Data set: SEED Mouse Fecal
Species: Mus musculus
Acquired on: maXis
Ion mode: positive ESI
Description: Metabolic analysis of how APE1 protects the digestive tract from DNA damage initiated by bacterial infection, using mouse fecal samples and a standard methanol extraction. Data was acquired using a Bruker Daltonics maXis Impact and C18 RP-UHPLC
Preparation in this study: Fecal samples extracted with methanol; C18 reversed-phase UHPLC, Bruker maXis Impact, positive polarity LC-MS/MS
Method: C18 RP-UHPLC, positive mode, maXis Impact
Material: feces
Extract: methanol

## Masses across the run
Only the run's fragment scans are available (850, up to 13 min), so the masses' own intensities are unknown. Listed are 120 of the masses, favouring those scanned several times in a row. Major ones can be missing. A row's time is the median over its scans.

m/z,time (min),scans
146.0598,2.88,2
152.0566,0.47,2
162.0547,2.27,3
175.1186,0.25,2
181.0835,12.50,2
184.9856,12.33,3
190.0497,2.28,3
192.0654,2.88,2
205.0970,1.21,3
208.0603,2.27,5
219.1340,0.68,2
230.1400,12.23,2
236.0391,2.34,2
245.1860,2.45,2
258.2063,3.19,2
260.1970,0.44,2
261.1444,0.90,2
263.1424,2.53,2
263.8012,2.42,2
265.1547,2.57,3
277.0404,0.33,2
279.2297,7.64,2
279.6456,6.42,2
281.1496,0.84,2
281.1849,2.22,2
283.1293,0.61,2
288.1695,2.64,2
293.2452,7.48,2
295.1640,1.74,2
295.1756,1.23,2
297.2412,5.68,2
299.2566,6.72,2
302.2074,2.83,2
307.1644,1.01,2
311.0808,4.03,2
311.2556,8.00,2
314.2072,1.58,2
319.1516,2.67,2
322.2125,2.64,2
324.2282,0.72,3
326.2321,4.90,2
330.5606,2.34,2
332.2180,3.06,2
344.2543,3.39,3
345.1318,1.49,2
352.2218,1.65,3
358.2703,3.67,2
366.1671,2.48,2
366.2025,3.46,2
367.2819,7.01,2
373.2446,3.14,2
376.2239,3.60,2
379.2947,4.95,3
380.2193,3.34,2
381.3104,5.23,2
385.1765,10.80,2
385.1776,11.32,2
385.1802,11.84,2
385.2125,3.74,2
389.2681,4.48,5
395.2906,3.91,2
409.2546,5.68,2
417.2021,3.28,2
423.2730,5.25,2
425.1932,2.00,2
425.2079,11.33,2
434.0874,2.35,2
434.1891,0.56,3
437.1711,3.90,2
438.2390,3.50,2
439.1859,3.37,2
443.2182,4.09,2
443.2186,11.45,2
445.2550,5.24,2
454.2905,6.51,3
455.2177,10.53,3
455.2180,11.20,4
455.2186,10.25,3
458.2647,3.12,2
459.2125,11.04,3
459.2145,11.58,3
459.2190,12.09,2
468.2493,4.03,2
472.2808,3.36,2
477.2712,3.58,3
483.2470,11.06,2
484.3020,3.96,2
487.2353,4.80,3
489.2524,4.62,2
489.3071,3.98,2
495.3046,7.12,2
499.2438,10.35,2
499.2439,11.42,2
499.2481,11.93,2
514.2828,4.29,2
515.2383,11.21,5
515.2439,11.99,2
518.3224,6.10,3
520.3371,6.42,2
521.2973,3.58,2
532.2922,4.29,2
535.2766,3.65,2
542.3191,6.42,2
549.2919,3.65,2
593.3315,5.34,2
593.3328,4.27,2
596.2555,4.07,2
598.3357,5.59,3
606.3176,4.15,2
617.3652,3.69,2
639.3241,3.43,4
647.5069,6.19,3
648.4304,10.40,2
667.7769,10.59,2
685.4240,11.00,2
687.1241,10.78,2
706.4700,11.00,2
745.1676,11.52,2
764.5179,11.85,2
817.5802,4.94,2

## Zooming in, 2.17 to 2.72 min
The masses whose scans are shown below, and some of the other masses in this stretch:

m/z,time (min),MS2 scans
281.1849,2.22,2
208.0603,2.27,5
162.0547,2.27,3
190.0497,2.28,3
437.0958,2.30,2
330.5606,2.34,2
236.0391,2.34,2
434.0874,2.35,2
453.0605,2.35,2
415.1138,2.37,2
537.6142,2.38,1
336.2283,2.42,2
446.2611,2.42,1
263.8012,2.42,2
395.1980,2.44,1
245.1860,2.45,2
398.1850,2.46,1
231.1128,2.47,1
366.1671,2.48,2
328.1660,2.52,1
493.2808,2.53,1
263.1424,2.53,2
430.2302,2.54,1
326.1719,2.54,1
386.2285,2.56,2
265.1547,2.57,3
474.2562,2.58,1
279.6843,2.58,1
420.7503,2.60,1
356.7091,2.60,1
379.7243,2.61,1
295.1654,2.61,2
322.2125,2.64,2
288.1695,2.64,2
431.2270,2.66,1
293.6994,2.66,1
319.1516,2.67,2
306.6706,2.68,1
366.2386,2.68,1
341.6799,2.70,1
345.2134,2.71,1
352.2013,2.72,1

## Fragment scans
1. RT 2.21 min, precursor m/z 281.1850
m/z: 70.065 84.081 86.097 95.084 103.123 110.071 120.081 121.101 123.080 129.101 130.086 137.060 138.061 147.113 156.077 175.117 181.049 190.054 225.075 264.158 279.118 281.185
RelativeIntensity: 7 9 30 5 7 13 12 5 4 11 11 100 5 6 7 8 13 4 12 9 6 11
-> Ion C15H25N2O3+, likely [M+H]+ of C15H24N2O3; structure open. A better scan would help confirm this. Estimated probability 0.83.

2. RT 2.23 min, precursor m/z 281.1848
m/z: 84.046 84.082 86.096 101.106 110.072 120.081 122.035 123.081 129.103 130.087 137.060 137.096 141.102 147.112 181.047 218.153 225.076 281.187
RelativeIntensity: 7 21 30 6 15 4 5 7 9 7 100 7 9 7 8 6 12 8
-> Ion C15H25N2O3+, likely [M+H]+ of C15H24N2O3; structure open. Estimated probability 0.89.

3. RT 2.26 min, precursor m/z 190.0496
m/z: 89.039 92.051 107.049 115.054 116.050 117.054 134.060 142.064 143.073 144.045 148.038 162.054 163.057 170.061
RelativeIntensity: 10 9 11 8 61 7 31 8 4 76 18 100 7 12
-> Reads as metal adduct ion. Estimated probability 0.68.

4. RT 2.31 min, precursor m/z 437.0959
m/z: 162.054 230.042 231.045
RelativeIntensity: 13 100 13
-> Tentative composition C20H18N2NaO8+. Estimated probability 0.87.

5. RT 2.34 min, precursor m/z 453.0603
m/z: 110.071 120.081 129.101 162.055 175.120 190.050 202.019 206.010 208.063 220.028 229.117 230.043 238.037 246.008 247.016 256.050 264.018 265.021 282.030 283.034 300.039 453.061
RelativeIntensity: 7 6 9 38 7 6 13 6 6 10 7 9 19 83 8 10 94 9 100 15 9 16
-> Candidate ion formulas, none certain: C18H17N2O10S+, score 0.11. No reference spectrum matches.

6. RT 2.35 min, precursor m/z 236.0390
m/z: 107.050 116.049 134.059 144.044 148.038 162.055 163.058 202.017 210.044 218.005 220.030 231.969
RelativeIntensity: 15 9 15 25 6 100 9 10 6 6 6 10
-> Fragments with one fitting formula: 116.049 C8H6N+. Candidate ion formulas, none certain: C11H10NO3S+, score 0.18. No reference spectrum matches.

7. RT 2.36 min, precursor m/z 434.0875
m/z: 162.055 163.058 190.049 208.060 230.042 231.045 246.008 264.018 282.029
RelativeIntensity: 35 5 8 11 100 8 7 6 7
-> Candidate ion formulas, none certain: C20H20NO8S+, score 0.16. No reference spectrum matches.

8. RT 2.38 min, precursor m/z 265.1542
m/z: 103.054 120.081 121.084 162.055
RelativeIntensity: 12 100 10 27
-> Tentatively Phenylalanylvaline, CC(C)C(NC(=O)C(N)Cc1ccccc1)C(=O)O or a related isomer (C14H20N2O3, [M+H]+). Estimated probability 0.63. Likely class: Carboxylic acids and derivatives.

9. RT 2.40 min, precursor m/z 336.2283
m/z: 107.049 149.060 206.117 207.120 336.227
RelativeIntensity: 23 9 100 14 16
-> Ion C18H30N3O3+, likely [M+H]+ of C18H29N3O3; structure open. Estimated probability 0.99. Likely class: Phenols.
Possible structures for C18H29N3O3 [M+H]+ (probability):
  CC(=O)NCCCCNCCCNC(=O)CCc1ccc(O)cc1 (in silico) 22%
  other 78%

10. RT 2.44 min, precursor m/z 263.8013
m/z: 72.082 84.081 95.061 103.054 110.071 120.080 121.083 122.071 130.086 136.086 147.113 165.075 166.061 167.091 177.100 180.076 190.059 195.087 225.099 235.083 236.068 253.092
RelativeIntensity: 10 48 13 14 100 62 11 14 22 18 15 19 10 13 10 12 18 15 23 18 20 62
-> Formula: undetermined. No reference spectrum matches.

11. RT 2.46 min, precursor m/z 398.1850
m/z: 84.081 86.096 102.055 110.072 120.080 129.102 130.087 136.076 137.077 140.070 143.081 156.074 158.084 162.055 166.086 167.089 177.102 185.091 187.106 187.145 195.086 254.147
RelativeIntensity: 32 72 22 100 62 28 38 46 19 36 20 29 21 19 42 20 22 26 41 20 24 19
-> Fragments with one fitting formula: 102.055 C4H8NO2+, 86.096 C5H12N+, 84.081 C5H10N+. Formula: undetermined. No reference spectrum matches.

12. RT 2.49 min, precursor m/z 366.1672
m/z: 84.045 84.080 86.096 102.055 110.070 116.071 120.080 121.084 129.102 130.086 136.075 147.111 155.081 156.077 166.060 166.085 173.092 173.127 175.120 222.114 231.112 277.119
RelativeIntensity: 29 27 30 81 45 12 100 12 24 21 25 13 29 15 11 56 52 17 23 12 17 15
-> Tentatively Glu-Ala-Phe, CC(NC(=O)C(N)CCC(=O)O)C(=O)NC(Cc1ccccc1)C(=O)O or a related isomer (C17H23N3O6, [M+H]+). Estimated probability 0.57.

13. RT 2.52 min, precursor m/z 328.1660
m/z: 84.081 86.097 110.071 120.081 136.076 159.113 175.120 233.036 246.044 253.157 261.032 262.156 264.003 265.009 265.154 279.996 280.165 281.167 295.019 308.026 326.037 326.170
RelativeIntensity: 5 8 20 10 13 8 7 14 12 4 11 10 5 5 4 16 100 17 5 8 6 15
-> Fragments with one fitting formula: 86.097 C5H12N+. Formula: undetermined. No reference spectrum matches.

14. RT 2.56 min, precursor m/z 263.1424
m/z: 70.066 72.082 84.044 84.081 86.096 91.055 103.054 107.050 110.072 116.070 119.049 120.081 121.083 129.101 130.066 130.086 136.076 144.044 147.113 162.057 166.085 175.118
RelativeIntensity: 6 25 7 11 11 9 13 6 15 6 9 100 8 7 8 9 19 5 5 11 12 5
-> Tentative composition C11H23N2O3S+. A better scan would help confirm this. Estimated probability 0.73.
Possible structures for C11H22N2O3S [M+H]+ (probability):
  methionylisoleucine, CCC(C)C(NC(=O)C(N)CCSC)C(=O)O 25%
  other 75%

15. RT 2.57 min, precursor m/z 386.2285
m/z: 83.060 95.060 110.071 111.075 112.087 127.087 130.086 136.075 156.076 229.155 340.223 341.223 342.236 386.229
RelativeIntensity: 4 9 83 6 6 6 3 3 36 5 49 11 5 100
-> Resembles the [M+H]+ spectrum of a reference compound (CCCCCC(C)NC(Cc1cnc[nH]1)C(=O)O, m/z 254.1863); the precursor differs by +C5H8O4. Ion C18H32N3O6+, neutral C18H31N3O6. The formula is firmer than the structure.

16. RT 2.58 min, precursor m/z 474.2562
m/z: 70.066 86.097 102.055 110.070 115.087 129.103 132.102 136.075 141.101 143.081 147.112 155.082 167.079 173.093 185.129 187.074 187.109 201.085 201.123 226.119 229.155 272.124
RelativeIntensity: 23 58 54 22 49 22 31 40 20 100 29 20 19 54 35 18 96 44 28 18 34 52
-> Fragments with one fitting formula: 129.103 C6H13N2O+, 115.087 C5H11N2O+, 102.055 C4H8NO2+, 86.097 C5H12N+, 70.066 C4H8N+. Formula: undetermined. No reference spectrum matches.

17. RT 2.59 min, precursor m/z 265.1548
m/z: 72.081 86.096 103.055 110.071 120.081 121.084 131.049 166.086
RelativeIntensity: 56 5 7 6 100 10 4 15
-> Ion C14H21N2O3+, likely [M+H]+ of C14H20N2O3; structure open. Estimated probability 0.98. Likely class: Carboxylic acids and derivatives.
Possible structures for C14H20N2O3 [M+H]+ (probability):
  Valylphenylalanine, CC(C)C(N)C(=O)NC(Cc1ccccc1)C(=O)O 10%
  other 90%

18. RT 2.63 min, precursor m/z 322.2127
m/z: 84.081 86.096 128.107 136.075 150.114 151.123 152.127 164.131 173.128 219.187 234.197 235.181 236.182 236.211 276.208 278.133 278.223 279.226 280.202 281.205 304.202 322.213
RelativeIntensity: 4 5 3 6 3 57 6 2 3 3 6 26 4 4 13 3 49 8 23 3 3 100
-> Neutral losses: C2H2O to 280.202, CO2 to 278.223, CH2O2 to 276.208. Tentative composition C17H28N3O3+. A better scan would help confirm this. Estimated probability 0.87.

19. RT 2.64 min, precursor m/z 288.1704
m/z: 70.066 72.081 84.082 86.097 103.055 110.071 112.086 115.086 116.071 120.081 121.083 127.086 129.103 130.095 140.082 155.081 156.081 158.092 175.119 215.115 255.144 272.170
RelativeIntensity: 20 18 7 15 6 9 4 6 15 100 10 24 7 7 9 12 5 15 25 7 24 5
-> Fragments with one fitting formula: 116.071 C5H10NO2+, 86.097 C5H12N+, 84.082 C5H10N+, 72.081 C4H10N+, 70.066 C4H8N+. Candidate ion formulas, none certain: C16H22N3O2+, score 0.40. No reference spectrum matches.

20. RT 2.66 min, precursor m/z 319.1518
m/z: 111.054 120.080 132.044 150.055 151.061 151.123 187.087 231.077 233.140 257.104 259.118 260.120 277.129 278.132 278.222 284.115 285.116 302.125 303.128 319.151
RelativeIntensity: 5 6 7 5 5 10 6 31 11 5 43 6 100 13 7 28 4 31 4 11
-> Neutral losses: NH3 to 302.125, H2O + NH3 to 284.115. Tentative composition C14H19N6O3+. A better scan would help confirm this. Estimated probability 0.72.

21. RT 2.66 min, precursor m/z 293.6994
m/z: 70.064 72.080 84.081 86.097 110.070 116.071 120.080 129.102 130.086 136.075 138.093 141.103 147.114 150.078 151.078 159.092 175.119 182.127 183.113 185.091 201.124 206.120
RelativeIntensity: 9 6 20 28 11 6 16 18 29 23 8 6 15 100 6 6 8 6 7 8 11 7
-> Fragments with one fitting formula: 86.097 C5H12N+, 84.081 C5H10N+, 72.080 C4H10N+, 70.064 C4H8N+. Formula: undetermined. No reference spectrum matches.

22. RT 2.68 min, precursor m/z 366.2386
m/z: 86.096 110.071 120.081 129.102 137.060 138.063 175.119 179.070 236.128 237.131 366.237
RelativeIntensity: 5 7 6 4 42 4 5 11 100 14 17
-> Ion C19H32N3O4+, likely [M+H]+ of C19H31N3O4; structure open. Estimated probability 0.76.

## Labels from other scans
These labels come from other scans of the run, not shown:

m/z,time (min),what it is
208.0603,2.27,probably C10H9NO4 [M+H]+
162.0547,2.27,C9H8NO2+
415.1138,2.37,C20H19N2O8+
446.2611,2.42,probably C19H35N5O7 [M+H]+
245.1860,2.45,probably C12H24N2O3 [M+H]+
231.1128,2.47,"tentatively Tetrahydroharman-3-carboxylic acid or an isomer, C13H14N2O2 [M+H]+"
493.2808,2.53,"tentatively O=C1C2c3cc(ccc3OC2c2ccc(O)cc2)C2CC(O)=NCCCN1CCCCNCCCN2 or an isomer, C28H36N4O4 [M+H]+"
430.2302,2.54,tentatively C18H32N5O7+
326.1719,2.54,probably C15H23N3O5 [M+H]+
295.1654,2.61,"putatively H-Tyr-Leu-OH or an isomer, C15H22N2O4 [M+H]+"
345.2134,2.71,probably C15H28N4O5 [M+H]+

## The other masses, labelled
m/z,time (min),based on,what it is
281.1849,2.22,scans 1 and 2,probably C15H24N2O3 [M+H]+
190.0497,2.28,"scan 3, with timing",probably [M+H-H2O]+ of the molecule that gives 208.0603 (C10H9NO4)
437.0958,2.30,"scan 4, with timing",probably [2M+Na]+ of the molecule that gives 208.0603 (C10H9NO4)
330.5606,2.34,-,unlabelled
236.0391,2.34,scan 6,unlabelled
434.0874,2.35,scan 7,unlabelled
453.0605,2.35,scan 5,unlabelled
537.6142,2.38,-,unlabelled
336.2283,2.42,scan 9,probably C18H29N3O3 [M+H]+
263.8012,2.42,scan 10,unlabelled
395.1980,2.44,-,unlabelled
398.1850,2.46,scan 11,unlabelled
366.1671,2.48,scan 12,"tentatively Glu-Ala-Phe or an isomer, C17H23N3O6 [M+H]+"
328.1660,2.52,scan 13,unlabelled
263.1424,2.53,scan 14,tentatively C11H23N2O3S+
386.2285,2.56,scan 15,probably C18H31N3O6 [M+H]+
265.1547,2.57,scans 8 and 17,"tentatively Phenylalanylvaline or an isomer, C14H20N2O3 [M+H]+"
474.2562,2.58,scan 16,unlabelled
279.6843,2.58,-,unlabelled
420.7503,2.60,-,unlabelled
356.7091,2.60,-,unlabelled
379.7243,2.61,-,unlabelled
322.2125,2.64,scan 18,tentatively C17H28N3O3+
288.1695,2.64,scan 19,unlabelled
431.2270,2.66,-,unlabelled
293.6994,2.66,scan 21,unlabelled
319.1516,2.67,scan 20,tentatively C14H19N6O3+
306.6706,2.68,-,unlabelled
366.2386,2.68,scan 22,probably C19H31N3O4 [M+H]+
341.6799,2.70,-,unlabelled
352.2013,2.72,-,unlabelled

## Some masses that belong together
- At 2.27 min, 3 masses probably come from one molecule, C10H9NO4: 208.0603 [M+H]+, 190.0497 [M+H-H2O]+ and 437.0958 [2M+Na]+.